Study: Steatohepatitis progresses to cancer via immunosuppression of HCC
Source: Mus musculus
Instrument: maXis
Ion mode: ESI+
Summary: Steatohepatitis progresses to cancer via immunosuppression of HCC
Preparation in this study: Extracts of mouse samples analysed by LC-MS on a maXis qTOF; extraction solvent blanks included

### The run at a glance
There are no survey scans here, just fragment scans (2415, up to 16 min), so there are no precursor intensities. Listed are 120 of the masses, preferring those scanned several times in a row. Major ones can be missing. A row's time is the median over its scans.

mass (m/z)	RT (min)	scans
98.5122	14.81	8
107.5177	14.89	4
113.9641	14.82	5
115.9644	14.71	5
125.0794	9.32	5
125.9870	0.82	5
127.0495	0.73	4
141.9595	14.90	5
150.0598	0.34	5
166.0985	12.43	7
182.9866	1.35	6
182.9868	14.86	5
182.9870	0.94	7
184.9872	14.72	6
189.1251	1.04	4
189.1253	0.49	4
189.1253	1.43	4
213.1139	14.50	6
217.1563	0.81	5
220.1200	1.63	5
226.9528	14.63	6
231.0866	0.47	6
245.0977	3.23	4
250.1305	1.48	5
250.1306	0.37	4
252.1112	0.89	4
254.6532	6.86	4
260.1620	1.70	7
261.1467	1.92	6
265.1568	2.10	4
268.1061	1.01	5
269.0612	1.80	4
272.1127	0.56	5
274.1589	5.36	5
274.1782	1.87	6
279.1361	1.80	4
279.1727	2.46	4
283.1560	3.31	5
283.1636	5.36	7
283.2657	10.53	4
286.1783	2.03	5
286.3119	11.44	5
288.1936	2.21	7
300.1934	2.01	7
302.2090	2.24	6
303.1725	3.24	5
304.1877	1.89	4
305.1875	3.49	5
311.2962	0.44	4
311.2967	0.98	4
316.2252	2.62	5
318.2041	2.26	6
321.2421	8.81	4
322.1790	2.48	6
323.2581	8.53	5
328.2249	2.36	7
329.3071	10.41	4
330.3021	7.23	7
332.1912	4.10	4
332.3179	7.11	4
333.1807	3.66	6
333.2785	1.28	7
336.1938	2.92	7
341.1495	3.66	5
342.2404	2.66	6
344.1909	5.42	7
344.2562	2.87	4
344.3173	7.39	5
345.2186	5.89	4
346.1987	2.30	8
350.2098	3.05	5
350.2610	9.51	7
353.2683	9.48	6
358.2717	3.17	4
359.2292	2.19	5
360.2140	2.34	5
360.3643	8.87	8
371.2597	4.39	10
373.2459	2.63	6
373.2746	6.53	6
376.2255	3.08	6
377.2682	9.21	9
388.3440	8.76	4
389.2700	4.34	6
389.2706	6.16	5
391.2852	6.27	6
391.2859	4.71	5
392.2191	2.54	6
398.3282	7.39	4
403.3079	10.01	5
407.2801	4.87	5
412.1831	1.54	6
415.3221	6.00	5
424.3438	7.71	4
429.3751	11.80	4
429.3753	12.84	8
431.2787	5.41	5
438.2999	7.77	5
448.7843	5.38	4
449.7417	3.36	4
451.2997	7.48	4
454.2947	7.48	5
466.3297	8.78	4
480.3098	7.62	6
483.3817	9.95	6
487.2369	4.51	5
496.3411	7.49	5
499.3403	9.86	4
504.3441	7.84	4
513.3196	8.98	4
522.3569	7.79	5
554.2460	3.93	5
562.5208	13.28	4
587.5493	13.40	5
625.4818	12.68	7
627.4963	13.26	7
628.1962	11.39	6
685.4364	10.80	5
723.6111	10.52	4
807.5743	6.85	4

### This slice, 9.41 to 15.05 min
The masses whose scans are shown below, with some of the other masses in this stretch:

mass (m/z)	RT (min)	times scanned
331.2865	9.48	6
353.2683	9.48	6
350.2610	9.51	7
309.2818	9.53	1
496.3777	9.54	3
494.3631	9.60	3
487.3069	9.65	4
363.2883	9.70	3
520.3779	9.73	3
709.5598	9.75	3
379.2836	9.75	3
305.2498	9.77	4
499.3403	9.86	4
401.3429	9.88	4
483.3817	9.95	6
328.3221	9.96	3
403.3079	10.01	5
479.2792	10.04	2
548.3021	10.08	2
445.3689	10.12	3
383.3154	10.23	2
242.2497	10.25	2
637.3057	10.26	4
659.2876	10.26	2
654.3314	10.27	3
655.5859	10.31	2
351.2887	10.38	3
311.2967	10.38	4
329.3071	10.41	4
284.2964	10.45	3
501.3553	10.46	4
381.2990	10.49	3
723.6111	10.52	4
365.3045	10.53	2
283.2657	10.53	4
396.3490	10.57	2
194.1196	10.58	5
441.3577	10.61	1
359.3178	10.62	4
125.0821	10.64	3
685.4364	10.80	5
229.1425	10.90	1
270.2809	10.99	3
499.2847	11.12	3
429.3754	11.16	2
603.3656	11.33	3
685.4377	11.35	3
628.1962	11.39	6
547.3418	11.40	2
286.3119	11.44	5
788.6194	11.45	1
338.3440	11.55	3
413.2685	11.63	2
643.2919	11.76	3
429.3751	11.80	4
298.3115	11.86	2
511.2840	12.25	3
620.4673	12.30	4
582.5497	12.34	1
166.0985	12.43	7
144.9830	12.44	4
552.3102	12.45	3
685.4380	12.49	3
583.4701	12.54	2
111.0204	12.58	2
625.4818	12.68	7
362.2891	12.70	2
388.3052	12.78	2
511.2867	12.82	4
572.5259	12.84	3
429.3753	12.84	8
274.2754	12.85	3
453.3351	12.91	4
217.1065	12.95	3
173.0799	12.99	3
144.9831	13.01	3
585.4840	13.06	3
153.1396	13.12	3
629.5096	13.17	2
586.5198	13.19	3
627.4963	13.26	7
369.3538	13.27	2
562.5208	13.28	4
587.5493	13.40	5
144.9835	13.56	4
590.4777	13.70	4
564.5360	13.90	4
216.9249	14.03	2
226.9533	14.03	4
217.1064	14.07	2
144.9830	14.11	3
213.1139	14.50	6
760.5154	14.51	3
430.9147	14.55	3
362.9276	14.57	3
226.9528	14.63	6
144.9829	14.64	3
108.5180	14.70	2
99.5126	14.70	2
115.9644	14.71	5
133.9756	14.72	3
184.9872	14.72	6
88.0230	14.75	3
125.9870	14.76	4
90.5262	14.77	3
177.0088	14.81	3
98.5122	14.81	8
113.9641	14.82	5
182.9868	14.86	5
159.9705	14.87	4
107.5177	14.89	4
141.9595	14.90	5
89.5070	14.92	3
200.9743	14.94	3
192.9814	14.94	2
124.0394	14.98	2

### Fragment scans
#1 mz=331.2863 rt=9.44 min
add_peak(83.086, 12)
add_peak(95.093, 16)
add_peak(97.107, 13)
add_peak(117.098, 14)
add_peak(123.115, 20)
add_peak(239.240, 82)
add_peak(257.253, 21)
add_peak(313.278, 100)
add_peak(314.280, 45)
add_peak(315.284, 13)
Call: Best ion formula, uncertain: C19H39O4+. Much of the strong signal is not assigned to this ion.

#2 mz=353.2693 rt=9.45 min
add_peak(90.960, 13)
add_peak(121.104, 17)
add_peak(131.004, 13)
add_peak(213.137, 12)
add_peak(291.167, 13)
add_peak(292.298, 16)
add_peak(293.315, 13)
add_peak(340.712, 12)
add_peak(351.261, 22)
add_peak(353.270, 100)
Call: Best ion formula, uncertain: C21H37O4+. This scan alone may not settle the call. Much of the strong signal is not assigned to this ion.

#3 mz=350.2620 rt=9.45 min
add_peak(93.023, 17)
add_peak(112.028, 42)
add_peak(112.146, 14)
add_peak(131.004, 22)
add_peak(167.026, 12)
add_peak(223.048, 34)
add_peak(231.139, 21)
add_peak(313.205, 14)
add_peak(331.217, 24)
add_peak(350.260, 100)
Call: Formula: undetermined. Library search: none.

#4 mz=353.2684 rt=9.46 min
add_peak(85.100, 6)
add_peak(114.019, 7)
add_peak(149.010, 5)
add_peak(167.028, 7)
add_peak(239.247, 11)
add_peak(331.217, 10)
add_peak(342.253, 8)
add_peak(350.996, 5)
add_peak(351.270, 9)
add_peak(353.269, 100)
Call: Best ion formula, uncertain: C21H37O4+. This scan alone may not settle the call.

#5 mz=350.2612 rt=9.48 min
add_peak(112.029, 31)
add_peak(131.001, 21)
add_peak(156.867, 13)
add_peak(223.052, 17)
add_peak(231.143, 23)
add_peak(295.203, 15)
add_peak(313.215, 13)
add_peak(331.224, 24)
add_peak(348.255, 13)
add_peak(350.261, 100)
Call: Formula: undetermined. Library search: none.

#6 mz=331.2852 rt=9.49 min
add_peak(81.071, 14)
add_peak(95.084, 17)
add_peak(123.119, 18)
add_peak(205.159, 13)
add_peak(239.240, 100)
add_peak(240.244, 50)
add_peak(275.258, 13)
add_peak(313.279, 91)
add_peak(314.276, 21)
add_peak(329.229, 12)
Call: The ion is C19H39O4+. Much of the strong signal is not assigned to this ion.

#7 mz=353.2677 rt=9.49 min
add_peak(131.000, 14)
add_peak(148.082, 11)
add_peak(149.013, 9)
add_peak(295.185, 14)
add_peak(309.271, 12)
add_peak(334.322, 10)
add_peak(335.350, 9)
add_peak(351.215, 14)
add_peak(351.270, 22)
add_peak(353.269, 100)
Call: Best ion formula, uncertain: C21H37O4+. This scan alone may not settle the call.

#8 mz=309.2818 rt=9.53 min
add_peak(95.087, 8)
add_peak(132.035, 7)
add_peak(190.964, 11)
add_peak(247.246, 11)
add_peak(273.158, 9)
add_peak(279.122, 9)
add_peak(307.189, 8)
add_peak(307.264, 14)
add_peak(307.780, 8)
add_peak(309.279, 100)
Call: Best ion formula, uncertain: C20H37O2+. This scan alone may not settle the call.

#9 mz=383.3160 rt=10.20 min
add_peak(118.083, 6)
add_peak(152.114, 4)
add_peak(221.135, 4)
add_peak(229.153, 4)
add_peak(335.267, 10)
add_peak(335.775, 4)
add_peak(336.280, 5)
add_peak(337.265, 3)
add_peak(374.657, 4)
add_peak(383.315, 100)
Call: Best ion formula, uncertain: C23H43O4+. This scan alone may not settle the call.

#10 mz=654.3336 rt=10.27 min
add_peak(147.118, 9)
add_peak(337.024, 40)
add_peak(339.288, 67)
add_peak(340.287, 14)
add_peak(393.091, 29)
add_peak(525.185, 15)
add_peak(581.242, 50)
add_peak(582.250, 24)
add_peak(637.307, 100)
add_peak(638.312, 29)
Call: Best ion formula, uncertain: C33H54NO8P2+. Estimated probability 0.66.
Peak formulas, by exact mass:
- 637.307 C33H51O8P2+ (NH3 lost)
- 581.242 C29H43O8P2+ (C4H11N lost)
- 339.288 C21H39O3+

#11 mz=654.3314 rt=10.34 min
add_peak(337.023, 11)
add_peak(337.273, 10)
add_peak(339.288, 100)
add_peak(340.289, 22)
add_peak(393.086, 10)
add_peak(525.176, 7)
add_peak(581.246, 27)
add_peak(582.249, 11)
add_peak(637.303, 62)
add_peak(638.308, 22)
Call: Best ion formula, uncertain: C33H54NO8P2+. Estimated probability 0.66.
Candidates for C33H50O8P2 [M+NH4]+, with the chance of each:
- CC(C)(C)c1ccc(OP2(=O)OCC3(CO2)COP(=O)(Oc2ccc(C(C)(C)C)cc2C(C)(C)C)OC3)c(C(C)(C)C)c1 0.27
- CC(C)(C)c1cccc(C(C)(C)C)c1OP1(=O)OCC2(CO1)COP(=O)(Oc1c(C(C)(C)C)cccc1C(C)(C)C)OC2 (in silico) 0.03
- something else 0.70
Peak formulas, by exact mass:
- 637.303 C33H51O8P2+ (NH3 lost)
- 581.246 C29H43O8P2+ (C4H11N lost)
- 525.176 C25H35O8P2+ (C8H19N lost)
- 393.086 C15H23O8P2+
- 339.288 C21H39O3+
- 337.273 C21H37O3+

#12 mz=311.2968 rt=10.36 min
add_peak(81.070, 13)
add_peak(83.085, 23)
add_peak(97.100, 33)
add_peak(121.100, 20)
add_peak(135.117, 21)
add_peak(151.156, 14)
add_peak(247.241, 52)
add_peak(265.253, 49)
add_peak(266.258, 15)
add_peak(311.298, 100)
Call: Precursor loses C2H6O to 265.253. By mass alone: 97.100 C7H13+, 83.085 C6H11+. Candidate ion formulas, none certain: C20H39O2+, score 0.37. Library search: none.

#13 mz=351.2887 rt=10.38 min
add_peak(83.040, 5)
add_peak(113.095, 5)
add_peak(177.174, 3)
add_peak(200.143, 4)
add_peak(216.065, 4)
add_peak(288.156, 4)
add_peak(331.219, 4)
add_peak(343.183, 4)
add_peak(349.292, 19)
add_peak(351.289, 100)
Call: The ion is C20H40NaO3+. Another ion of the same compound would help confirm this.

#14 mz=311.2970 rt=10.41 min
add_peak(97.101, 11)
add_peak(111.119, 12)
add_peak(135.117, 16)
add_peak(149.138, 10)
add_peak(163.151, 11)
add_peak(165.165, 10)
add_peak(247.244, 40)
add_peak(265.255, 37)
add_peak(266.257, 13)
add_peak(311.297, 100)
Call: A weak lead: FA 18:1 ethyl ester, C20H38O2, [M+H]+. Estimated probability 0.50.
Peak formulas, by exact mass:
- 311.297 C20H39O2+ precursor
- 265.255 C18H33O+ (C2H6O lost)
- 247.244 C18H31+
- 165.165 C12H21+ (C8H18O2 lost)
- 135.117 C10H15+
- 97.101 C7H13+

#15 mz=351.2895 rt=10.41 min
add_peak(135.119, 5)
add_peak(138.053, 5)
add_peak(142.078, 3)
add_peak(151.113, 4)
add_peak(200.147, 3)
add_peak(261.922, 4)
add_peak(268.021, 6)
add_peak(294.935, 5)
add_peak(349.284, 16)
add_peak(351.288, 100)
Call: Best ion formula, uncertain: C20H40NaO3+. Another ion of the same compound would help confirm this.

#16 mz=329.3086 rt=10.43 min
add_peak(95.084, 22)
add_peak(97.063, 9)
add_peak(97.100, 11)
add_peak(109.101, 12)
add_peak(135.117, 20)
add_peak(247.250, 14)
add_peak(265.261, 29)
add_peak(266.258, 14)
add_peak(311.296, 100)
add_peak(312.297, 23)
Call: Best ion formula, uncertain: C20H41O3+. This scan alone may not settle the call. Estimated probability 0.84.
Candidates for C20H40O3 [M+H]+, with the chance of each:
- Glycol stearate, CCCCCCCCCCCCCCCCCC(=O)OCCO 0.18
- ethyl 12-hydroxyoctadecanoate, CCCCCCC(O)CCCCCCCCCCC(=O)OCC 0.04
- 3-hydroxyeicosanoate, CCCCCCCCCCCCCCCCCC(O)CC(=O)O 0.04
- 12-hydroxyicosanoic acid, CCCCCCCCC(O)CCCCCCCCCCC(=O)O 0.03
- something else 0.71
Peak formulas, by exact mass:
- 311.296 C20H39O2+ (H2O lost)
- 135.117 C10H15+
- 109.101 C8H13+
- 97.100 C7H13+
- 97.063 C6H9O+

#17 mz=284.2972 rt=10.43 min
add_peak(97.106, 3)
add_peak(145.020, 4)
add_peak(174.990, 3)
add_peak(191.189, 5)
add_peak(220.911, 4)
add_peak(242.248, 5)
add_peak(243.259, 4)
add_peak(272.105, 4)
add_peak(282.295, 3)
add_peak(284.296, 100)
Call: Best ion formula, uncertain: C18H38NO+. This scan alone may not settle the call.

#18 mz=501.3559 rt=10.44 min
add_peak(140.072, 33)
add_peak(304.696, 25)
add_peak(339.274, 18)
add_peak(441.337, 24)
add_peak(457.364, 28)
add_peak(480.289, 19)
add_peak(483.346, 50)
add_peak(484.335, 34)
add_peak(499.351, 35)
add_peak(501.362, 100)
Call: Best ion formula, uncertain: C31H49O5+. This scan alone may not settle the call.

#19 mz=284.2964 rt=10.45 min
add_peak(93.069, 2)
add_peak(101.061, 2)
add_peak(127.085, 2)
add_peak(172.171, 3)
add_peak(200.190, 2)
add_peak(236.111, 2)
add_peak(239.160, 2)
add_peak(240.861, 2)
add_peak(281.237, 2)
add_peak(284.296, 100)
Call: Best ion formula, uncertain: C18H38NO+. This scan alone may not settle the call.

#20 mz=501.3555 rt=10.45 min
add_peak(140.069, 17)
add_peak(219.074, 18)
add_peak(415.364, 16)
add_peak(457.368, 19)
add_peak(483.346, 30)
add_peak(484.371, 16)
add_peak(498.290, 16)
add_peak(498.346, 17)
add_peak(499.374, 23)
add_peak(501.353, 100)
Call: Best ion formula, uncertain: C31H49O5+. This scan alone may not settle the call. Much of the strong signal is not assigned to this ion.

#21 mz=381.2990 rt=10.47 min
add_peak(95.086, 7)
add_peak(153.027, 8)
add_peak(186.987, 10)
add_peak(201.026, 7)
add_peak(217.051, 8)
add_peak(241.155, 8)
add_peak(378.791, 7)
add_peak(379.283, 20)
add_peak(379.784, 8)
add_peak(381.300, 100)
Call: Best ion formula, uncertain: C21H42NaO4+. This scan alone may not settle the call.

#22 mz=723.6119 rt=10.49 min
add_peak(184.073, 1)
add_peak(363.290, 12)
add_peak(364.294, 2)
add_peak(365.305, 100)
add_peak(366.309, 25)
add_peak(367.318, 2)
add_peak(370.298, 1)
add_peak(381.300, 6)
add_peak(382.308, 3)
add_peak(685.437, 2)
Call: Candidate ion formulas, none certain: C44H83O7+, score 0.47. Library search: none.

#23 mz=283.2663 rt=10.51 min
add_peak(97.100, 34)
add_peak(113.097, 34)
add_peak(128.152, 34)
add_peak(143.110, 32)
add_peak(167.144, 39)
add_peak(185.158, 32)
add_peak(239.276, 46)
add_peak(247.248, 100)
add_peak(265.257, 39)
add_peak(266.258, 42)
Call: The ion is C18H35O2+. This scan alone may not settle the call.

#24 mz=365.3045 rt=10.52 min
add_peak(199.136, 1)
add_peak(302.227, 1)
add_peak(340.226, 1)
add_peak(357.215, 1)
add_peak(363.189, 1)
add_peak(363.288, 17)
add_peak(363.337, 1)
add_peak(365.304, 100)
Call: Best ion formula, uncertain: C21H42NaO3+. Another ion of the same compound would help confirm this.

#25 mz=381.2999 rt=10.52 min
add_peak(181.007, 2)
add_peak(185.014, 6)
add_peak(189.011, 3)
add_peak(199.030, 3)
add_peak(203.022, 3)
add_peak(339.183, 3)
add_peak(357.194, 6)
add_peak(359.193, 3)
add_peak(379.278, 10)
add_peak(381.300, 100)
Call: Best ion formula, uncertain: C21H42NaO4+. This scan alone may not settle the call.

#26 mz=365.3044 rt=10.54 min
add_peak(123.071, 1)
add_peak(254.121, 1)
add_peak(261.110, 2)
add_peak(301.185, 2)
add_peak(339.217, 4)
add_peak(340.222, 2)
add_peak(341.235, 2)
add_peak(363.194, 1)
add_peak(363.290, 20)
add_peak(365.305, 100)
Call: Best ion formula, uncertain: C21H42NaO3+. This scan alone may not settle the call.

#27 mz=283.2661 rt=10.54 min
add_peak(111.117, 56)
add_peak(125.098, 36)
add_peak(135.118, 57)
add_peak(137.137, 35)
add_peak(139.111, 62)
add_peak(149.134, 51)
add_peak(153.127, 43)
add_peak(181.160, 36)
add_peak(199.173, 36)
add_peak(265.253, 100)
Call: The ion is C18H35O2+. This scan alone may not settle the call. Much of the strong signal is not assigned to this ion.

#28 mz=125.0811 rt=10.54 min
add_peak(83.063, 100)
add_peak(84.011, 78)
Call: Best ion formula, uncertain: C5H9N4+. This scan alone may not settle the call.

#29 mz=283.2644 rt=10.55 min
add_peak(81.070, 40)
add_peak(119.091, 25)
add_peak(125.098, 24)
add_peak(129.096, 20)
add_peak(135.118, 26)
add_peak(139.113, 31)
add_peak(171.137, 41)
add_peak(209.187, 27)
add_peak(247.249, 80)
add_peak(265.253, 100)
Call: Best ion formula, uncertain: C18H35O2+.

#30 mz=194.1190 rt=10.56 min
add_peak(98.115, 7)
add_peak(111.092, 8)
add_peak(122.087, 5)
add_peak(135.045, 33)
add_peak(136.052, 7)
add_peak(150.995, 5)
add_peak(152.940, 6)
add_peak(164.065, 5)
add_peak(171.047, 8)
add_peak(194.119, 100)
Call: The ion is C11H16NO2+. This scan alone may not settle the call.

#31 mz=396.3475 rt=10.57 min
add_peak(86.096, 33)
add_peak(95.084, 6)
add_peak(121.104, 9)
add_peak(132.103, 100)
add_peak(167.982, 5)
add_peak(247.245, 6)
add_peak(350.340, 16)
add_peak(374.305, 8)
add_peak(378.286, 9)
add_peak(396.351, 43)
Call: A weak lead: FA 18:1 amide of leucine, C24H45NO3, [M+H]+. This scan alone may not settle the call. Estimated probability 0.69.
Peak formulas, by exact mass:
- 396.351 C24H46NO3+ precursor
- 350.340 C23H44NO+ (CH2O2 lost)
- 132.103 C6H14NO2+
- 95.084 C7H11+
- 86.096 C5H12N+

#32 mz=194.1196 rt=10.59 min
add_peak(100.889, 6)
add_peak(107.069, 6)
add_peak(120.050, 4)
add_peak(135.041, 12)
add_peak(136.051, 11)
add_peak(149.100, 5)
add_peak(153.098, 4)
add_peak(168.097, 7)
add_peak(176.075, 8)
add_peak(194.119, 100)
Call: The ion is C11H16NO2+. This scan alone may not settle the call.

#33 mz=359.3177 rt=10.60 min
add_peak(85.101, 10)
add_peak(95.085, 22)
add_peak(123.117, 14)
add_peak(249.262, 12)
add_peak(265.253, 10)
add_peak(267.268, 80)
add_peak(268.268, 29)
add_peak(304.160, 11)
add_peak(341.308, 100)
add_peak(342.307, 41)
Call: A weak lead: MG 18:0, C21H42O4, [M+H]+. Estimated probability 0.66.
Peak formulas, by exact mass:
- 341.308 C21H41O3+ (H2O lost)
- 267.268 C18H35O+ (C3H8O3 lost)
- 265.253 C18H33O+
- 123.117 C9H15+
- 95.085 C7H11+
- 85.101 C6H13+

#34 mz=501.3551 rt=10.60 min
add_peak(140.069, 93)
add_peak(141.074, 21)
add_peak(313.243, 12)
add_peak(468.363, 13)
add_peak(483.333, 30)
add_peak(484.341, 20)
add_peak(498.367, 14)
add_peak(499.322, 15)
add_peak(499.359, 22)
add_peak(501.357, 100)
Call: Best ion formula, uncertain: C31H49O5+. This scan alone may not settle the call. Much of the strong signal is not assigned to this ion.

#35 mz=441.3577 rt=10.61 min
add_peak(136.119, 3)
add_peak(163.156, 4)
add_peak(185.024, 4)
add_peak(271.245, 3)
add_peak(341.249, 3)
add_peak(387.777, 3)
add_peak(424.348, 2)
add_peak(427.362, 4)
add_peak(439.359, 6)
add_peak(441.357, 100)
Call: By mass alone: 163.156 C6H19N4O+. Formula: undetermined. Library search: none.

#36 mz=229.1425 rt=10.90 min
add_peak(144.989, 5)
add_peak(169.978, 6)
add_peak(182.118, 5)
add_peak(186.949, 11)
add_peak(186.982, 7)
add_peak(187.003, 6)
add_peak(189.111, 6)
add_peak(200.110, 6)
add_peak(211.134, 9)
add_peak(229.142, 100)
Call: Precursor loses H2O to 211.134. Formula: undetermined. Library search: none.

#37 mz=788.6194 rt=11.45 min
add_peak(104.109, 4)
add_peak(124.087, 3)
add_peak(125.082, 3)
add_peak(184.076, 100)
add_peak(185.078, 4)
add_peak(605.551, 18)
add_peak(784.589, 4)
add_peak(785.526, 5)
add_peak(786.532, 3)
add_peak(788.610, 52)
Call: C44H87NO8P+; most likely C44H86NO8P as [M+H]+. No structure assigned. Estimated probability 0.95. Class: Glycerophospholipids.
Peak formulas, by exact mass:
- 788.610 C44H87NO8P+ precursor
- 605.551 C39H73O4+ (C5H14NO4P lost)
- 184.076 C12H10NO+

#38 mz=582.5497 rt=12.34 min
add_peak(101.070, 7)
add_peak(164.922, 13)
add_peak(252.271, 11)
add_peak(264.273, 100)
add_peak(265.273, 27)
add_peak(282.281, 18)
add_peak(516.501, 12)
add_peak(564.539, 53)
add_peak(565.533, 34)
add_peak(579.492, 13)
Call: Best ion formula, uncertain: C36H72NO4+. Much of the strong signal is not assigned to this ion.

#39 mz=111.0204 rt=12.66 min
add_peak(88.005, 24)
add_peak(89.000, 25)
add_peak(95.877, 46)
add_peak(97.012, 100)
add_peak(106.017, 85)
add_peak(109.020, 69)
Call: Best ion formula, uncertain: C2H8O3P+. This scan alone may not settle the call. Much of the strong signal is not assigned to this ion.

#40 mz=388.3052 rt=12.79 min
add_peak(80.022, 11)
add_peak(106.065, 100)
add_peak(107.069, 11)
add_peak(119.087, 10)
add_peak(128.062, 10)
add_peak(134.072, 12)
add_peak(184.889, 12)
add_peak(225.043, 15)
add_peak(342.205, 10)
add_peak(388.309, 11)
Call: Candidate ion formulas, none certain: C21H42NO5+, score 0.17. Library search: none.

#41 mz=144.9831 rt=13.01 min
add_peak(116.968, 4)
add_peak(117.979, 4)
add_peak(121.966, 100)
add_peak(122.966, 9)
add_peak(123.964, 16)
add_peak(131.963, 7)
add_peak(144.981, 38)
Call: Best ion formula, uncertain: C5H2N2NaS+. This scan alone may not settle the call. Much of the strong signal is not assigned to this ion.

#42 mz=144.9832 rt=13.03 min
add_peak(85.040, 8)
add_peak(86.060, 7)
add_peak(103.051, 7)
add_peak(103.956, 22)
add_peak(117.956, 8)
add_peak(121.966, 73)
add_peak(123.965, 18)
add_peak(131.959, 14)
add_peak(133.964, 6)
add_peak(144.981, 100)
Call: Reads as inorganic or metal-containing ion. Estimated probability 0.80.

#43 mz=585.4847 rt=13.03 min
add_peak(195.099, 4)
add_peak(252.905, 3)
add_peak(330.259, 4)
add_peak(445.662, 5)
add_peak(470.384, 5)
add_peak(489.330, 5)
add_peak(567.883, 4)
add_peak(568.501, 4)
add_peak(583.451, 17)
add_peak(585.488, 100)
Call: Best ion formula, uncertain: C38H65O4+. This scan alone may not settle the call.

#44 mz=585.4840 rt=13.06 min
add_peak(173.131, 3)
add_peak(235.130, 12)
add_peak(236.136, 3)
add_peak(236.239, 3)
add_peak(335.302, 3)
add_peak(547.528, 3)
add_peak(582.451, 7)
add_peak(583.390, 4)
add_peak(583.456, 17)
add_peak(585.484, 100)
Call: Best ion formula, uncertain: C38H65O4+. This scan alone may not settle the call.

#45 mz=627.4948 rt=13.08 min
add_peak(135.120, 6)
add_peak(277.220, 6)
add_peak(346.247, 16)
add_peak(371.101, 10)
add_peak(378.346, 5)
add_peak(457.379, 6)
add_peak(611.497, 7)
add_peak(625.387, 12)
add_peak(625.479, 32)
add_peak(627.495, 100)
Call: Best ion formula, uncertain: C40H67O5+. This scan alone may not settle the call.

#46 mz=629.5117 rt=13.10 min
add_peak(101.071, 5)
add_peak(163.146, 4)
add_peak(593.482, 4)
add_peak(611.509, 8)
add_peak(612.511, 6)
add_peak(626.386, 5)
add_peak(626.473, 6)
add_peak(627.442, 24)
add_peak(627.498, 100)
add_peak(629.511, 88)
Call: Best ion formula, uncertain: C38H70NaO5+. Another ion of the same compound would help confirm this.

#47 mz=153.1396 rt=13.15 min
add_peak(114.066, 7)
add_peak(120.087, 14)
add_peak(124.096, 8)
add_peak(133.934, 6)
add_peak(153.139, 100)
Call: Best ion formula, uncertain: C9H17N2+. This scan alone may not settle the call.

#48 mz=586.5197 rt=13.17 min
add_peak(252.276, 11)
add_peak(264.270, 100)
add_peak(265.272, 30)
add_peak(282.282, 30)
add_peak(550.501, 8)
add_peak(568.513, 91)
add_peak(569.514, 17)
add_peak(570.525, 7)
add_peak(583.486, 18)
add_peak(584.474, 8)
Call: A weak lead: Cer 38:5;O2, C38H67NO3, [M+H]+. Estimated probability 0.58.
Peak formulas, by exact mass:
- 568.513 C38H66NO2+ (H2O lost)
- 550.501 C38H64NO+ (2 H2O lost)
- 282.282 C18H36NO+
- 264.270 C18H34N+

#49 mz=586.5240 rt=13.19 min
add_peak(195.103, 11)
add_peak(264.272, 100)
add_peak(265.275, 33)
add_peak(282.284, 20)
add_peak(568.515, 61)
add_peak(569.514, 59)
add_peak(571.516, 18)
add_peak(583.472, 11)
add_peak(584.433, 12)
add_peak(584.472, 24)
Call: The ion is C38H68NO3+. This scan alone may not settle the call.

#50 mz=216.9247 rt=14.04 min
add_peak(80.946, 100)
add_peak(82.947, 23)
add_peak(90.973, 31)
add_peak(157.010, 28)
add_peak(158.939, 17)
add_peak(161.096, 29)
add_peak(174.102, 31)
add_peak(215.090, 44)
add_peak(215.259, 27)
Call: Probably not a sample metabolite as such: salt cluster ion, C2O2ClF3Na3+. This scan alone may not settle the call. Estimated probability 0.94.

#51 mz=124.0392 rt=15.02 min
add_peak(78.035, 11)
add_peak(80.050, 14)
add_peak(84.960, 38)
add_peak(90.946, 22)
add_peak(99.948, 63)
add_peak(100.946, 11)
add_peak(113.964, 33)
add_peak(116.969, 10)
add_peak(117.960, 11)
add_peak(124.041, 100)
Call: Reads as inorganic or metal-containing ion. This scan alone may not settle the call. Estimated probability 0.78.

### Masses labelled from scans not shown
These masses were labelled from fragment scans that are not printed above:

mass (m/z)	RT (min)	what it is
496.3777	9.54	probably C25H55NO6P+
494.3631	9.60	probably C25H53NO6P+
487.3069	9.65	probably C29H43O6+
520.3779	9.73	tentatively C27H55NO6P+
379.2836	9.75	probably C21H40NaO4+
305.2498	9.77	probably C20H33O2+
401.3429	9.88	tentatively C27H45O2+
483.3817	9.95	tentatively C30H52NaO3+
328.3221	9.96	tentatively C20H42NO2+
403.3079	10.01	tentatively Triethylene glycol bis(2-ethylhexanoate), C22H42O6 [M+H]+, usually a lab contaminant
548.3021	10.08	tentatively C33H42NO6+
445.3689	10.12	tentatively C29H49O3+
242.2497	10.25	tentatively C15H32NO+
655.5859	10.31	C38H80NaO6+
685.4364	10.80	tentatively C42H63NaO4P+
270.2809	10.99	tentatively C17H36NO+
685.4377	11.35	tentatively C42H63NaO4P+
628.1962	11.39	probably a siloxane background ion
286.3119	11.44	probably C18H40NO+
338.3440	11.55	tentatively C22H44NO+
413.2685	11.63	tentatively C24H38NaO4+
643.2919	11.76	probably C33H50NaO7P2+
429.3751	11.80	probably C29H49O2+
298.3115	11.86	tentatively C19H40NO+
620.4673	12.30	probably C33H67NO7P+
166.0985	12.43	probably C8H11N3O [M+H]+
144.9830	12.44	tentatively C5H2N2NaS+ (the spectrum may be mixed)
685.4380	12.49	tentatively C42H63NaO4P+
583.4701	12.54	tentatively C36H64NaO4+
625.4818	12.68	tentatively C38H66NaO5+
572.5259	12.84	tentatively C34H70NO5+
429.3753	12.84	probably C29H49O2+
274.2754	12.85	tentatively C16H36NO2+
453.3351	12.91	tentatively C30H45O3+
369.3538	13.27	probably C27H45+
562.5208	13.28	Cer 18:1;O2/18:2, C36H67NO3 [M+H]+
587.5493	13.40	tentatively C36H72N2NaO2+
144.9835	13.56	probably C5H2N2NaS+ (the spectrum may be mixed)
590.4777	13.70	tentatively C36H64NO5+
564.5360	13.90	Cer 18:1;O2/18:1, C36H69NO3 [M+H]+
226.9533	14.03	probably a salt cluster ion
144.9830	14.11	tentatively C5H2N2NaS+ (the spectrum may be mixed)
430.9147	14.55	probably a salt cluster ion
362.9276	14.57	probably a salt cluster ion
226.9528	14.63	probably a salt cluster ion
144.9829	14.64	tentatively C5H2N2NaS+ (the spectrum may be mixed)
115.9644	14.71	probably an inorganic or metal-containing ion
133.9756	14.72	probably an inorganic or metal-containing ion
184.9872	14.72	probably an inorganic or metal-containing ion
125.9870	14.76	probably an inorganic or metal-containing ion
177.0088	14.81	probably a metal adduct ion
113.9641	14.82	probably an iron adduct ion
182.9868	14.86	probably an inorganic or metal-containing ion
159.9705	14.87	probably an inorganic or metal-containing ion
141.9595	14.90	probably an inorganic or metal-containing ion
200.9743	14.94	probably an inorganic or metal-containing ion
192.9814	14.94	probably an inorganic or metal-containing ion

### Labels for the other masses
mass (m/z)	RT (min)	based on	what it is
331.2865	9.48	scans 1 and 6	tentatively C19H39O4+ (the spectrum may be mixed)
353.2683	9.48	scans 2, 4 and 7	tentatively C21H37O4+ (the spectrum may be mixed)
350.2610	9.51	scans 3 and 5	not assigned
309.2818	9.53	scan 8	tentatively C20H37O2+
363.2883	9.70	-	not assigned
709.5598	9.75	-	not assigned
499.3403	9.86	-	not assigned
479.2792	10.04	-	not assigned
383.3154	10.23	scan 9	tentatively C23H43O4+
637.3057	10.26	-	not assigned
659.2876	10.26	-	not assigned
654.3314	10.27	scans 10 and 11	tentatively C33H54NO8P2+
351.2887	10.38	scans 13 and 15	probably C20H40NaO3+
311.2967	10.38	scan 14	tentatively FA 18:1 ethyl ester, C20H38O2 [M+H]+
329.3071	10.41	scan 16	tentatively C20H41O3+
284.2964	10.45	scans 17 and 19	tentatively C18H38NO+
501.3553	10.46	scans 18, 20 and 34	tentatively C31H49O5+
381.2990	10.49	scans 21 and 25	tentatively C21H42NaO4+
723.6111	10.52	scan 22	not assigned
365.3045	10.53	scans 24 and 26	tentatively C21H42NaO3+
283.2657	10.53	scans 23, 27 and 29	probably C18H35O2+
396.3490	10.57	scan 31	tentatively FA 18:1 amide of leucine, C24H45NO3 [M+H]+
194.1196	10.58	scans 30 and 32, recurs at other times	probably C11H16NO2+ (perhaps background, or a peak's tail)
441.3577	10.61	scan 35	not assigned
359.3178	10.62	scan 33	tentatively MG 18:0, C21H42O4 [M+H]+
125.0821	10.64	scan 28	tentatively C5H9N4+
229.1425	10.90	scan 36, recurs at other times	not assigned (perhaps background, or a peak's tail)
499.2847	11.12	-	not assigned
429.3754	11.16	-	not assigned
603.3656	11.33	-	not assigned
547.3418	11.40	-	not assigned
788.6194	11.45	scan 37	probably C44H86NO8P [M+H]+
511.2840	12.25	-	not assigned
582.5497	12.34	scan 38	tentatively C36H72NO4+ (the spectrum may be mixed)
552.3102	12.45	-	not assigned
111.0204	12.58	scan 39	tentatively C2H8O3P+ (the spectrum may be mixed)
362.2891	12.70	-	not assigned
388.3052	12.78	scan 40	not assigned
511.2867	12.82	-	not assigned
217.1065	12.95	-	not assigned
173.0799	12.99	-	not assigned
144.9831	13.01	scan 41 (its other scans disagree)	tentatively C5H2N2NaS+ (the spectrum may be mixed)
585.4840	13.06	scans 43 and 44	tentatively C38H65O4+
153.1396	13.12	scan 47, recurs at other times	tentatively C9H17N2+ (perhaps background, or a peak's tail)
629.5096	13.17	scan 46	tentatively C38H70NaO5+
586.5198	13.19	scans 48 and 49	tentatively Cer 38:5;O2, C38H67NO3 [M+H]+
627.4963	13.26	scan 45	tentatively C40H67O5+
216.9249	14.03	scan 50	probably a salt cluster ion
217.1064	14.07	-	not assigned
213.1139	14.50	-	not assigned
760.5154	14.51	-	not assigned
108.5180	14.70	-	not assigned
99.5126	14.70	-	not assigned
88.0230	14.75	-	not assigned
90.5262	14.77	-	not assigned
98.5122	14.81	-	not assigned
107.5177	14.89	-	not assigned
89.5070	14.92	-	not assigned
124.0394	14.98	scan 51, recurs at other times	probably an inorganic or metal-containing ion (perhaps background, or a peak's tail)